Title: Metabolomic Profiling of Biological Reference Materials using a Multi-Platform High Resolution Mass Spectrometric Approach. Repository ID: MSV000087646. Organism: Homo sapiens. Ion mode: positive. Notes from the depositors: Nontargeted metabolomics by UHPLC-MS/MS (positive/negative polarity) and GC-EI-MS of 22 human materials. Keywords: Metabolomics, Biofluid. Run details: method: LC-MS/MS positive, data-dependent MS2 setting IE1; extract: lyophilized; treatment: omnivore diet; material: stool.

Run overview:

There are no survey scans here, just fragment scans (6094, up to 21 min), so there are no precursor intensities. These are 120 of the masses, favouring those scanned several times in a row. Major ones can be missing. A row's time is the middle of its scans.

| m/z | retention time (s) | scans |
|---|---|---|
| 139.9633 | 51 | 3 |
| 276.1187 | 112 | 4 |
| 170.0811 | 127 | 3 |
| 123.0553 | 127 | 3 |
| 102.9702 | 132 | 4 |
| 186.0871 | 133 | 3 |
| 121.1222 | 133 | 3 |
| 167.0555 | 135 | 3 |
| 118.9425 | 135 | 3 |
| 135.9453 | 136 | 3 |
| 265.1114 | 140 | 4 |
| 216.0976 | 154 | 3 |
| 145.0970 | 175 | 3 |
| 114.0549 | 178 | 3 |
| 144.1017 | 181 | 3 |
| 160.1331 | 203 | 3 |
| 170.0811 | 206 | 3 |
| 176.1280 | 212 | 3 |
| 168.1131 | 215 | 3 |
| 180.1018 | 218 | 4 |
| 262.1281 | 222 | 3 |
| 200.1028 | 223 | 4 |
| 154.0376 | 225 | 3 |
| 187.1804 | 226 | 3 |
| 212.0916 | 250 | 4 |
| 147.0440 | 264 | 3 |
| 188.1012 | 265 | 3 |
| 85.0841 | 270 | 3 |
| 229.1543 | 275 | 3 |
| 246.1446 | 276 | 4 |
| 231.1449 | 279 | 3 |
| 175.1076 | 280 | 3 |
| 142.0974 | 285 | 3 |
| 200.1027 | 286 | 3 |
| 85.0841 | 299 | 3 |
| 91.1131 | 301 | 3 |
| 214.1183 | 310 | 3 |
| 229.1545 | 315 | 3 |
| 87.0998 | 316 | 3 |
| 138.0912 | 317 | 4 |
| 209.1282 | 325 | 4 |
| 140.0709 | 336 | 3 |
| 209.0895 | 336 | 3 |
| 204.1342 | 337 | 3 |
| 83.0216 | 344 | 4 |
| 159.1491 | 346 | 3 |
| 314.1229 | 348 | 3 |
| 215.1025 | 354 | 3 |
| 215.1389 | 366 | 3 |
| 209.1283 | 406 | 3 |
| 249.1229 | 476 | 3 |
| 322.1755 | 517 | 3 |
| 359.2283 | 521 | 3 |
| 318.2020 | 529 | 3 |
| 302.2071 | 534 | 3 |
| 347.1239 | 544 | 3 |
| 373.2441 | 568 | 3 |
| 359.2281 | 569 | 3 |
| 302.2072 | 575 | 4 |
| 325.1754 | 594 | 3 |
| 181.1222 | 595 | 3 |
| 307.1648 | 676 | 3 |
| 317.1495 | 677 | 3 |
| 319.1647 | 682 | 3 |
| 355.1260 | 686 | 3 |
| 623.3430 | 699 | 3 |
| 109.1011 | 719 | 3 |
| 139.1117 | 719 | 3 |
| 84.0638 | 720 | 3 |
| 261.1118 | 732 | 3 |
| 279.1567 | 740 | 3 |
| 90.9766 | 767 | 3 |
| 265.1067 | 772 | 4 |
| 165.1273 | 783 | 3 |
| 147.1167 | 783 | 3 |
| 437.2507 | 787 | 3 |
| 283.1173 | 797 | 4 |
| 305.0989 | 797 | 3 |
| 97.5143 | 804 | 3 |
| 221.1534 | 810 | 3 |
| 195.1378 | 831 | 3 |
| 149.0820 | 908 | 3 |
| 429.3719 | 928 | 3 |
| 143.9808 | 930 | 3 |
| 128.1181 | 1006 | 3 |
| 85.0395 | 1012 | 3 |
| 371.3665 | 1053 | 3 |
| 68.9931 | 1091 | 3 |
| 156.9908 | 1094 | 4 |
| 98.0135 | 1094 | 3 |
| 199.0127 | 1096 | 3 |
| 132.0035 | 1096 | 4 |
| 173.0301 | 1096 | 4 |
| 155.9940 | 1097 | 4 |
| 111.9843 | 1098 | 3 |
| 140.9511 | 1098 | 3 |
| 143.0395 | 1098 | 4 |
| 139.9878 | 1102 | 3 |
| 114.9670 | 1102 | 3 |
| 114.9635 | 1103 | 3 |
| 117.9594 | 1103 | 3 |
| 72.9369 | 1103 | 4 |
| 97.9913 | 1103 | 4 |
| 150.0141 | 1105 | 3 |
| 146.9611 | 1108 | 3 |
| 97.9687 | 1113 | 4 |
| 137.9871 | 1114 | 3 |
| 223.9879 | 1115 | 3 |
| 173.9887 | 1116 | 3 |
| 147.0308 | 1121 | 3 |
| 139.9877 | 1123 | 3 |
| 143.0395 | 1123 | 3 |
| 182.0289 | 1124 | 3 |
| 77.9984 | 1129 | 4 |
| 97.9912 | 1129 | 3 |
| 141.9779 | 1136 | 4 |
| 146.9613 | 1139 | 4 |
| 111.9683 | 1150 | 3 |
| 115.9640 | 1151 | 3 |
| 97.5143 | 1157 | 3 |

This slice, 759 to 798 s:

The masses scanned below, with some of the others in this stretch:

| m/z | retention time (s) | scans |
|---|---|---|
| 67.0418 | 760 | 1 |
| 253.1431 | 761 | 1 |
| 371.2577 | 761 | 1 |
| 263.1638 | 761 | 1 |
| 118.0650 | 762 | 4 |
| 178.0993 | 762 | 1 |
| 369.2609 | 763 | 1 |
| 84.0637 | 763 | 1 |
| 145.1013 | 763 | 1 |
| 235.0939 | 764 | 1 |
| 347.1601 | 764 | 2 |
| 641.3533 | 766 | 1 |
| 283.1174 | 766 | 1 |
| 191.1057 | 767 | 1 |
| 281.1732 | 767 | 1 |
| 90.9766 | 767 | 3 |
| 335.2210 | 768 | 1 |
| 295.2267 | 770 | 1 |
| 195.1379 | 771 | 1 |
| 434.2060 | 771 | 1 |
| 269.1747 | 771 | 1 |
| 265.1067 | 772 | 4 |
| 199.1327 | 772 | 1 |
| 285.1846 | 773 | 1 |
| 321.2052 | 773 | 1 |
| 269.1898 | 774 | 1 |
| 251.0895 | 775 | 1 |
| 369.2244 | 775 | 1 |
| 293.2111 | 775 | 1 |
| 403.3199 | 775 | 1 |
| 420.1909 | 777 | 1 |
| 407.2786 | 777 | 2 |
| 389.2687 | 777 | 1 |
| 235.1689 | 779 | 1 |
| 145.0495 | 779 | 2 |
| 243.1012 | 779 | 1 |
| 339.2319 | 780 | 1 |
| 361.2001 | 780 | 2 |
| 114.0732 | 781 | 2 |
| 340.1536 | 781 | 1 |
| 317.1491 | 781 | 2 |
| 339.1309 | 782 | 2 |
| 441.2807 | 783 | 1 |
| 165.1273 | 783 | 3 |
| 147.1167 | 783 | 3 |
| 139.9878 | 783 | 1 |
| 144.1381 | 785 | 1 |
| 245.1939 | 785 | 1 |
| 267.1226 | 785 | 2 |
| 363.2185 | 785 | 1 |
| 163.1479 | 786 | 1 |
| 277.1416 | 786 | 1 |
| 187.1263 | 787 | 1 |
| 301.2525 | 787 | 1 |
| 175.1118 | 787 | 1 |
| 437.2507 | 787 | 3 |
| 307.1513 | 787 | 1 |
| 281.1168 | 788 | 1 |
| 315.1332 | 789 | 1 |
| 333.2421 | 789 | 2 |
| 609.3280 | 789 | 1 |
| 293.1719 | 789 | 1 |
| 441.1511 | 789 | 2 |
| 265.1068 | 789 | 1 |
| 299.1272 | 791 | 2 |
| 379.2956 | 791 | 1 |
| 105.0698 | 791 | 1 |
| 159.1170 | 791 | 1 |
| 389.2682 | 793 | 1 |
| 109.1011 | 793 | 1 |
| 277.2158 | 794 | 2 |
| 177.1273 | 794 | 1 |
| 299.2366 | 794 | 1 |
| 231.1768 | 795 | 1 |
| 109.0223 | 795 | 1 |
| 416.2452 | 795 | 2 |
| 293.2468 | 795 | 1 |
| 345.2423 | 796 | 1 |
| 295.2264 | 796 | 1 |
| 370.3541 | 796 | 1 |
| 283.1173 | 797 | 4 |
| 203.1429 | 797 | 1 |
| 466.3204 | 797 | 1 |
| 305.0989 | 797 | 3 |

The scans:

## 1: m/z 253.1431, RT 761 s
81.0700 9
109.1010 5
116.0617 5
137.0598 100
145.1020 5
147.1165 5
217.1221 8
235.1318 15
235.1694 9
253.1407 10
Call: Likely formula C14H20O4 ([M+H]+, ion C14H21O4+).
Chance of each structure for C14H20O4 [M+H]+:
0.08 7-(3-hydroxy-5-methoxyphenyl)heptanoic acid, COc1cc(O)cc(CCCCCCC(=O)O)c1
0.03 COc1cc(CCCCCCC(=O)O)ccc1O (in silico)
0.89 something else
Peak assignments:
253.1407 C14H21O4+ (precursor)
217.1221 C14H17O2+ (2 H2O lost)
147.1165 C11H15+
145.1020 C11H13+
137.0598 C8H9O2+
109.1010 C8H13+
81.0700 C6H9+

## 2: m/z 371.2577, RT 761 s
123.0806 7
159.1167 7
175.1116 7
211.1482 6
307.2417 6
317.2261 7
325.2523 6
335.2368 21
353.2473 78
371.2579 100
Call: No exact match. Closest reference: 12-Ketolithocholic acid, CC(CCC(=O)O)C1CCC2C3CCC4CC(O)CCC4(C)C3CC(=O)C12C ([M+H-H2O]+ 373.2737), shifted by -2.0157 (-H2). (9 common, 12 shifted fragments) That gives C24H35O3+. The link is tentative.
Peak assignments:
371.2579 C24H35O3+ (precursor)
353.2473 C24H33O2+ (H2O lost)
335.2368 C24H31O+ (2 H2O lost)
325.2523 C23H33O+ (CH2O2 lost)
317.2261 C24H29+ (3 H2O lost)
307.2417 C23H31+ (CH2O2 + H2O lost)
211.1482 C16H19+
159.1167 C12H15+
123.0806 C8H11O+

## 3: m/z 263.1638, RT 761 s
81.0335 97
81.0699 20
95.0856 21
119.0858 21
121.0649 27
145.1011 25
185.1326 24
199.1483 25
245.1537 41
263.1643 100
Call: Composition C16H23O3+; not identified further.
Peak assignments:
263.1643 C16H23O3+ (precursor)
245.1537 C16H21O2+ (H2O lost)
199.1483 C15H19+ (CH2O2 + H2O lost)
185.1326 C14H17+ (C2H6O3 lost)
145.1011 C11H13+
121.0649 C8H9O+
119.0858 C9H11+
95.0856 C7H11+
81.0699 C6H9+
81.0335 C5H5O+

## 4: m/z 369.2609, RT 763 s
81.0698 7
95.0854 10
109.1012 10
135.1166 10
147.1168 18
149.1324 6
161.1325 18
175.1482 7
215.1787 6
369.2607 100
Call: Small ions: 161.1325 C12H17+, 149.1324 C11H17+, 147.1168 C11H15+, 135.1166 C10H15+, 109.1012 C8H13+, 95.0854 C7H11+, 81.0698 C6H9+. Candidate ion formulas, none certain: C25H37S+ 0.43.

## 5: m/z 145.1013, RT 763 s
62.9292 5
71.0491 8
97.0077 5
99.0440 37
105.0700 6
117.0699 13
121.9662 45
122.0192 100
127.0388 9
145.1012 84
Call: Tentative composition C11H13+. A better scan would help confirm this. Much of the strong signal is not assigned to this ion.

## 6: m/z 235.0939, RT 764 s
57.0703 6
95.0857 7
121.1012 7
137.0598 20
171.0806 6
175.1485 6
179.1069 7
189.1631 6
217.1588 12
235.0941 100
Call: Tentative composition C11H16NaO4+. This ion alone may not settle the call.
Peak assignments:
235.0941 C11H16NaO4+ (precursor)
137.0598 C8H9O2+ (C3H7NaO2 lost)
121.1012 C9H13+
95.0857 C7H11+
57.0703 C4H9+

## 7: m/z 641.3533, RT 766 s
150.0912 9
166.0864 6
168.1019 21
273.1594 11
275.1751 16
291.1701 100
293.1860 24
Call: Small ions: 166.0864 C9H12NO2+, 150.0912 C9H12NO+. Candidate ion formulas, none certain: C34H49N4O8+ 0.10.

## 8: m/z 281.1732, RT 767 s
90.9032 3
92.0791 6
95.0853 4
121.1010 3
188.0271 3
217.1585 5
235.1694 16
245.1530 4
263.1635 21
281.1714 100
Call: Mass differences fit H2O to 263.1635, 2 H2O to 245.1530, CH2O2 + H2O to 217.1585. Small ions: 121.1010 C9H13+, 95.0853 C7H11+.

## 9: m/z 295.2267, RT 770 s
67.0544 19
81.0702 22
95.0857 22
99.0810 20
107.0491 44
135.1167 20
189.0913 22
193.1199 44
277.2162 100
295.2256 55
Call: Likely formula C18H30O3 ([M+H]+, ion C18H31O3+).
Peak assignments:
295.2256 C18H31O3+ (precursor)
277.2162 C18H29O2+ (H2O lost)
135.1167 C10H15+
107.0491 C7H7O+
99.0810 C6H11O+
95.0857 C7H11+
81.0702 C6H9+
67.0544 C5H7+

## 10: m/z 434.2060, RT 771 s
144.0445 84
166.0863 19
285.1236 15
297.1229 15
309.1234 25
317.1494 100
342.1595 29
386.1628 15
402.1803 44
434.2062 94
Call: Likely formula C25H27N3O4 ([M+H]+, ion C25H28N3O4+). A better scan would help confirm this.
Peak assignments:
434.2062 C25H28N3O4+ (precursor)
402.1803 C24H24N3O3+ (CH4O lost)
386.1628 C24H22N2O3+•
342.1595 C22H20N3O+ (C3H8O3 lost)
317.1494 C17H21N2O4+
309.1234 C18H17N2O3+
297.1229 C17H17N2O3+
285.1236 C16H17N2O3+
166.0863 C9H12NO2+
144.0445 C9H6NO+

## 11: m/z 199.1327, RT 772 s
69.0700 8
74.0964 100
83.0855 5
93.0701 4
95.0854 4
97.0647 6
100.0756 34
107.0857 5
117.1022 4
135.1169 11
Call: Composition C11H19O3+; not identified further. Much of the strong signal is not assigned to this ion.

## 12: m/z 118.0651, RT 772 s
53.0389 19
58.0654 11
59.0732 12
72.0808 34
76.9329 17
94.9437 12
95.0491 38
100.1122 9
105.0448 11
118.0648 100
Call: Composition C8H8N+; not identified further.

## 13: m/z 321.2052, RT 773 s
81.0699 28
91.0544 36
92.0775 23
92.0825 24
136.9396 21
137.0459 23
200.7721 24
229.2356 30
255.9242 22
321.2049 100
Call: Tentative composition C19H29O4+. A better scan would help confirm this.

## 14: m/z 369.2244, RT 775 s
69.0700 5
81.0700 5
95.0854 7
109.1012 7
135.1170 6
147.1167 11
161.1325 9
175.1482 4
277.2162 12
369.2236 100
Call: Likely formula C18H34O6 ([M+Na]+, ion C18H34NaO6+). A better scan would help confirm this.
Peak assignments:
369.2236 C18H34NaO6+ (precursor)
277.2162 C18H29O2+
175.1482 C13H19+
161.1325 C12H17+
147.1167 C11H15+
135.1170 C10H15+
109.1012 C8H13+
95.0854 C7H11+
81.0700 C6H9+
69.0700 C5H9+

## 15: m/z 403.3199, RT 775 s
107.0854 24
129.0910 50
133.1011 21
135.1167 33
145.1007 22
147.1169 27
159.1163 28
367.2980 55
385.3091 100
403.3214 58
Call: Likely formula C26H46O5 ([M+H-2H2O]+, ion C26H43O3+). Class: Steroids and steroid derivatives.
Peak assignments:
403.3214 C26H43O3+ (precursor)
385.3091 C26H41O2+ (H2O lost)
159.1163 C12H15+
147.1169 C11H15+
145.1007 C11H13+
135.1167 C10H15+
133.1011 C10H13+
129.0910 C7H13O2+
107.0854 C8H11+

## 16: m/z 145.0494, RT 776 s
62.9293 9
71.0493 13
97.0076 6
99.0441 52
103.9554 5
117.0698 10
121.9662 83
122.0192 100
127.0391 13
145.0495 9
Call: Composition C6H9O4+; not identified further. Possibly formed in the source. Much of the strong signal is not assigned to this ion.

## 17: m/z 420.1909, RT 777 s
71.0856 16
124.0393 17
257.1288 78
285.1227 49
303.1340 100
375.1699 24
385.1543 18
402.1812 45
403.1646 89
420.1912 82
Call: Likely formula C24H25N3O4 ([M+H]+, ion C24H26N3O4+).
Peak assignments:
420.1912 C24H26N3O4+ (precursor)
403.1646 C24H23N2O4+ (NH3 lost)
402.1812 C24H24N3O3+ (H2O lost)
385.1543 C24H21N2O3+ (H2O + NH3 lost)
375.1699 C23H23N2O3+ (CH3NO lost)
303.1340 C16H19N2O4+
285.1227 C16H17N2O3+
257.1288 C15H17N2O2+
124.0393 C6H6NO2+
71.0856 C5H11+

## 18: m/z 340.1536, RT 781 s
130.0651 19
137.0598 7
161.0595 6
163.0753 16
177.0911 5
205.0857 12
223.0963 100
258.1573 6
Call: Candidate ion formulas, none certain: C20H22NO4+ 0.89. If C20H22NO4+: fragments: 223.0963 C12H15O4+, 205.0857 C12H13O3+, 177.0911 C11H13O2+, 163.0753 C10H11O2+, 161.0595 C10H9O2+, 137.0598 C8H9O2+, 130.0651 C9H8N+.

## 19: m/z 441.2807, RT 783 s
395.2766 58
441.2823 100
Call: Mass differences fit CH2O2 to 395.2766. Candidate ion formulas, none certain: C19H41N2O9+ 0.25.

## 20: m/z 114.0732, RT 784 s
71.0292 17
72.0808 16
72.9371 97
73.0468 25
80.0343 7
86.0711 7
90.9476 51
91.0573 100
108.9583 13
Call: Not annotated.

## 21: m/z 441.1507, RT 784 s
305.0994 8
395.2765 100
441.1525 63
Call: Tentative composition C22H26NaO8+. A better scan would help confirm this.

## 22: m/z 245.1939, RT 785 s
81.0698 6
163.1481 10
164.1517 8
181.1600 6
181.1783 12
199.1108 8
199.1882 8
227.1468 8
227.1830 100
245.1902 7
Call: Mass differences fit H2O to 227.1830, CH2O2 + H2O to 181.1783.

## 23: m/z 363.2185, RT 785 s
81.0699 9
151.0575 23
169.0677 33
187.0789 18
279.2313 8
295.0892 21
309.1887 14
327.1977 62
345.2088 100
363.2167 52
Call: Tentative composition C21H31O5+.

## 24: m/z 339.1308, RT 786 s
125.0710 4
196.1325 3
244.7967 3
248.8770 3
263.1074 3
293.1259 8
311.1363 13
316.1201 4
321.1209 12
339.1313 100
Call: Likely formula C17H20N2O4 ([M+Na]+, ion C17H20N2NaO4+). Class: Tetrapyrroles and derivatives. This ion alone may not settle the call.
Peak assignments:
339.1313 C17H20N2NaO4+ (precursor)
321.1209 C17H18N2NaO3+ (H2O lost)
311.1363 C16H20N2NaO3+ (CO lost)
293.1259 C16H18N2NaO2+ (CH2O2 lost)
196.1325 C11H18NO2+
125.0710 C6H9N2O+

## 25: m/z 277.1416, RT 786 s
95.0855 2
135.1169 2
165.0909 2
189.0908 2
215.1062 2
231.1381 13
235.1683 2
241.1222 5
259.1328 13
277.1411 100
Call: Composition C14H22NaO4+; not identified further. This ion alone may not settle the call.

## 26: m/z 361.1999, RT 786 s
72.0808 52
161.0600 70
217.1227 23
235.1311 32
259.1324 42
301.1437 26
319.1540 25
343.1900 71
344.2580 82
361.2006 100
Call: Tentative composition C21H29O5+.
Chance of each structure for C21H28O5 [M+H]+:
0.07 Cortisone, CC12CCC(=O)C=C1CCC1C2C(=O)CC2(C)C1CCC2(O)C(=O)CO
0.04 Tricyclodehydroisohumulone, C=C(C)C1CC23C(O)=C(C(=O)CC(C)C)C(=O)C2(O)C(=O)CC3C1(C)C
0.89 something else
Peak assignments:
361.2006 C21H29O5+ (precursor)
343.1900 C21H27O4+ (H2O lost)
319.1540 C18H23O5+ (C3H6 lost)
301.1437 C18H21O4+ (C3H8O lost)
259.1324 C16H19O3+
217.1227 C14H17O2+
161.0600 C10H9O2+

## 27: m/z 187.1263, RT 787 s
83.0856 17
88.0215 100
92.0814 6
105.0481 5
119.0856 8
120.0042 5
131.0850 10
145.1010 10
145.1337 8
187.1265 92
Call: Tentatively 3-cyclohexyl-1,1-dimethylthiourea, CN(C)C(=S)NC1CCCCC1 (C9H18N2S, [M+H]+).
Chance of each structure for C9H18N2S [M+H]+:
0.53 3-cyclohexyl-1,1-dimethylthiourea, CN(C)C(=S)NC1CCCCC1
0.47 something else
Peak assignments:
187.1265 C9H19N2S+ (precursor)
105.0481 C3H9N2S+ (C6H10 lost)
88.0215 C3H6NS+ (C6H13N lost)
83.0856 C6H11+

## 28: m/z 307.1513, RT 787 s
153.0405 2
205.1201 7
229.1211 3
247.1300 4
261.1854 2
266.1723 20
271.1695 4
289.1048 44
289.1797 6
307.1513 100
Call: Likely formula C15H24O5 ([M+Na]+, ion C15H24NaO5+).

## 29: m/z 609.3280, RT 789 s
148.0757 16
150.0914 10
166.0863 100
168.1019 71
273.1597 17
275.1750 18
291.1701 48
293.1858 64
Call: Likely formula C33H44N4O7 ([M+H]+, ion C33H45N4O7+). Class: Tetrapyrroles and derivatives.
Chance of each structure for C33H44N4O7 [M+H]+:
0.10 CCC1=C(C)C(Cc2[nH]c(Cc3[nH]c(CC4NC(=O)C(C)=C4CCO)c(C)c3CCC(=O)O)c(CCC(=O)O)c2C)NC1=O
0.90 something else
Peak assignments:
293.1858 C16H25N2O3+
291.1701 C16H23N2O3+
275.1750 C16H23N2O2+
273.1597 C16H21N2O2+
168.1019 C9H14NO2+
166.0863 C9H12NO2+
150.0914 C9H12NO+
148.0757 C9H10NO+

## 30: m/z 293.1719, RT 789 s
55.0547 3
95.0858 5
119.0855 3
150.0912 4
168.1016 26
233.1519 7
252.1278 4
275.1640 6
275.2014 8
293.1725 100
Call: Tentative composition C15H26NaO4+. This ion alone may not settle the call.

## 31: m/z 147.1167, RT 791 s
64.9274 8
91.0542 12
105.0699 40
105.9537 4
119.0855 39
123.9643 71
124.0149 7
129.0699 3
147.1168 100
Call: Tentative composition C11H15+.
Peak assignments:
147.1168 C11H15+ (precursor)
119.0855 C9H11+ (C2H4 lost)
105.0699 C8H9+ (C3H6 lost)
91.0542 C7H7+ (C4H8 lost)

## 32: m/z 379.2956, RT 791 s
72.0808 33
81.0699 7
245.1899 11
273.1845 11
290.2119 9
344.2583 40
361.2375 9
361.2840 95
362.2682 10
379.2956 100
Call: Likely formula C22H38N2O3 ([M+H]+, ion C22H39N2O3+).
Peak assignments:
379.2956 C22H39N2O3+ (precursor)
362.2682 C22H36NO3+ (NH3 lost)
361.2840 C22H37N2O2+ (H2O lost)
344.2583 C22H34NO2+ (H2O + NH3 lost)
290.2119 C18H28NO2+ (C4H11NO lost)
245.1899 C17H25O+
81.0699 C6H9+
72.0808 C4H10N+

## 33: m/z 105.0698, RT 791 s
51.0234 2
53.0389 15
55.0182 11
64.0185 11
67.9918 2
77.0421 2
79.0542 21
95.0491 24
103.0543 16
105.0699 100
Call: Composition C8H9+; not identified further.

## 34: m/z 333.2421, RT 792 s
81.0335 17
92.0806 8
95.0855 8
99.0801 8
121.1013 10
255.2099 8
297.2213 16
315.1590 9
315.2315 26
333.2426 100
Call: Composition C21H33O3+; not identified further.
Peak assignments:
333.2426 C21H33O3+ (precursor)
315.2315 C21H31O2+ (H2O lost)
297.2213 C21H29O+ (2 H2O lost)
255.2099 C19H27+ (C2H6O3 lost)
121.1013 C9H13+
99.0801 C6H11O+
95.0855 C7H11+
81.0335 C5H5O+

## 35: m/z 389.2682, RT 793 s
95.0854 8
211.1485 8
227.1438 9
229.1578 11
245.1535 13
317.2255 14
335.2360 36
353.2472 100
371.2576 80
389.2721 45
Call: Composition C24H37O4+; not identified further. Class: Steroids and steroid derivatives. A better scan would help confirm this.
Peak assignments:
389.2721 C24H37O4+ (precursor)
371.2576 C24H35O3+ (H2O lost)
353.2472 C24H33O2+ (2 H2O lost)
335.2360 C24H31O+ (3 H2O lost)
317.2255 C24H29+
245.1535 C16H21O2+
229.1578 C16H21O+
227.1438 C16H19O+
211.1485 C16H19+
95.0854 C7H11+

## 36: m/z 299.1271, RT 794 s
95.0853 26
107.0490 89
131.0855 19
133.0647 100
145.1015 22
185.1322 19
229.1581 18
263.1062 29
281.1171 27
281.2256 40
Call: Tentatively Enterolactone, O=C1OCC(Cc2cccc(O)c2)C1Cc1cccc(O)c1 (C18H18O4, [M+H]+). A better scan would help confirm this.
Chance of each structure for C18H18O4 [M+H]+:
0.68 Enterolactone, O=C1OCC(Cc2cccc(O)c2)C1Cc1cccc(O)c1
0.32 something else
Peak assignments:
281.1171 C18H17O3+ (H2O lost)
263.1062 C18H15O2+ (2 H2O lost)
185.1322 C14H17+
145.1015 C11H13+
133.0647 C9H9O+
131.0855 C10H11+
107.0490 C7H7O+
95.0853 C7H11+

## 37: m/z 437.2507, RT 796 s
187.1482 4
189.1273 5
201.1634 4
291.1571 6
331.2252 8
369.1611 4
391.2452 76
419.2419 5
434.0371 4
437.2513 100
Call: Tentative composition C22H38NaO7+.
Peak assignments:
437.2513 C22H38NaO7+ (precursor)
391.2452 C21H36NaO5+ (CH2O2 lost)
331.2252 C19H32NaO3+
291.1571 C15H24NaO4+
201.1634 C15H21+
189.1273 C13H17O+
187.1482 C14H19+

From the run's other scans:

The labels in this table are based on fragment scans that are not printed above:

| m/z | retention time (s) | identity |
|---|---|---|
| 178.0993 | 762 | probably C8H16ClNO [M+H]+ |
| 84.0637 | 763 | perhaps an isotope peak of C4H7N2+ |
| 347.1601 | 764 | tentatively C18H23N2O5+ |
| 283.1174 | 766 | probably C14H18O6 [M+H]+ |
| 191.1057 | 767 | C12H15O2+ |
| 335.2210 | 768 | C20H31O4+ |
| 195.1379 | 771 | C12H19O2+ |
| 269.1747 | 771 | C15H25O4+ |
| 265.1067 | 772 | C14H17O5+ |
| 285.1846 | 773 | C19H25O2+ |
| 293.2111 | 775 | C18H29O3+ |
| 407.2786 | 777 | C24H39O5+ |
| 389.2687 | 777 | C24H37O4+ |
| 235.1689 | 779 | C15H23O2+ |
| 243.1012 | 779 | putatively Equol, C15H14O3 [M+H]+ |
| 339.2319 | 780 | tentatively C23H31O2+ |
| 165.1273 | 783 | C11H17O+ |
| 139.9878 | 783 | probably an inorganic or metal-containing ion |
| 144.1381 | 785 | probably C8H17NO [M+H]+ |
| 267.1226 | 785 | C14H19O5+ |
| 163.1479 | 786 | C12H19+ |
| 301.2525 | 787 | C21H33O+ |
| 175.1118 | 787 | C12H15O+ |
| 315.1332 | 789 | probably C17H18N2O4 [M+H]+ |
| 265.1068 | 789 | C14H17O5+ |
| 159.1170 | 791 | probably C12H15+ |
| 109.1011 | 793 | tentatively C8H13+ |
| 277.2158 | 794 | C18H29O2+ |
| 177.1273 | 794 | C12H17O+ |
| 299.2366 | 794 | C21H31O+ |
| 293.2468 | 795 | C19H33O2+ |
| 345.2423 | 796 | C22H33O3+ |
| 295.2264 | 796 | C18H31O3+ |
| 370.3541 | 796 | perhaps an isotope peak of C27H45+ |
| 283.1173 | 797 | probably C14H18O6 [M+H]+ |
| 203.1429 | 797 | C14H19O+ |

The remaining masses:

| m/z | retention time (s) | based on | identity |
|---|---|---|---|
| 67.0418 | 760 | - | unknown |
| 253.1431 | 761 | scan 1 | probably C14H20O4 [M+H]+ |
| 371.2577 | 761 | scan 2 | C24H35O3+ |
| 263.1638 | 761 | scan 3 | C16H23O3+ |
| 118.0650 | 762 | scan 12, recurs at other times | probably C8H8N+ (perhaps background, or a peak's tail) |
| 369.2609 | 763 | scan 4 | unknown |
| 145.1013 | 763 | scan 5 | tentatively C11H13+ (the spectrum may be mixed) |
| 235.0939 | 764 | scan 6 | tentatively C11H16NaO4+ |
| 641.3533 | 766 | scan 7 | unknown |
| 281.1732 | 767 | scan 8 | unknown |
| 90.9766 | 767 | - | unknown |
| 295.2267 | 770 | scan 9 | probably C18H30O3 [M+H]+ |
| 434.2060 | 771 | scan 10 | probably C25H27N3O4 [M+H]+ |
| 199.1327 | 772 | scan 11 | probably C11H19O3+ (the spectrum may be mixed) |
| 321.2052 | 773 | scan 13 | tentatively C19H29O4+ |
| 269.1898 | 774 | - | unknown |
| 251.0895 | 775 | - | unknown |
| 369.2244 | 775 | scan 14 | probably C18H34O6 [M+Na]+ |
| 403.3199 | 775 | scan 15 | probably C26H46O5 [M+H-2H2O]+ |
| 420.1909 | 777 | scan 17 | probably C24H25N3O4 [M+H]+ |
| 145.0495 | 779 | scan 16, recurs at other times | probably C6H9O4+ (the spectrum may be mixed) (perhaps background, or a peak's tail) |
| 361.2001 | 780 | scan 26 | tentatively C21H29O5+ |
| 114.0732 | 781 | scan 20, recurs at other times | unknown (perhaps background, or a peak's tail) |
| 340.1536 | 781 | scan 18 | unknown |
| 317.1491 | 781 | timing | probably [M+H]+ of the molecule that gives 339.1309 (C17H20N2O4) |
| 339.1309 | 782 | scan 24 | probably C17H20N2O4 [M+Na]+ |
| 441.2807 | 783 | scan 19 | unknown |
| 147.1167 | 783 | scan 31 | tentatively C11H15+ |
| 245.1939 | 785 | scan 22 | unknown |
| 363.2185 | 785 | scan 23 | tentatively C21H31O5+ |
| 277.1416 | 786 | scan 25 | probably C14H22NaO4+ |
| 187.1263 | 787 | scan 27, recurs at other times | tentatively 3-cyclohexyl-1,1-dimethylthiourea, C9H18N2S [M+H]+ (perhaps background, or a peak's tail) |
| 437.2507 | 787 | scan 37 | tentatively C22H38NaO7+ |
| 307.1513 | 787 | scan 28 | probably C15H24O5 [M+Na]+ |
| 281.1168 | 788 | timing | probably [M+H-H2O]+ of the molecule that gives 299.1272 (tentatively Enterolactone) |
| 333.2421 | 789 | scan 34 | C21H33O3+ |
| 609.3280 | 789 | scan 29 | probably C33H44N4O7 [M+H]+ |
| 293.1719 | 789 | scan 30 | tentatively C15H26NaO4+ |
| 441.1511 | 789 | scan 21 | tentatively C22H26NaO8+ |
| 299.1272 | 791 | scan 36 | tentatively Enterolactone, C18H18O4 [M+H]+ |
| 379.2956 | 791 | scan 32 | probably C22H38N2O3 [M+H]+ |
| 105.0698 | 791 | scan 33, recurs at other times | probably C8H9+ (perhaps background, or a peak's tail) |
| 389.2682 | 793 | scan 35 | probably C24H37O4+ |
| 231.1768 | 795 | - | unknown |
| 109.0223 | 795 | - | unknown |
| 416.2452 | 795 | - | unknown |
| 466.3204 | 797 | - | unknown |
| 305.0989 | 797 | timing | probably [M+Na]+ of the molecule that gives 283.1173 (C14H18O6) |

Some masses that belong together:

- At 782 s, 2 masses probably come from one molecule, C17H20N2O4: 339.1309 [M+Na]+ and 317.1491 [M+H]+.
- At 791 s, 2 masses probably come from one molecule, tentatively Enterolactone (C18H18O4): 299.1272 [M+H]+ and 281.1168 [M+H-H2O]+.
- At 797 s, 2 masses probably come from one molecule, C14H18O6: 283.1173 [M+H]+ and 305.0989 [M+Na]+.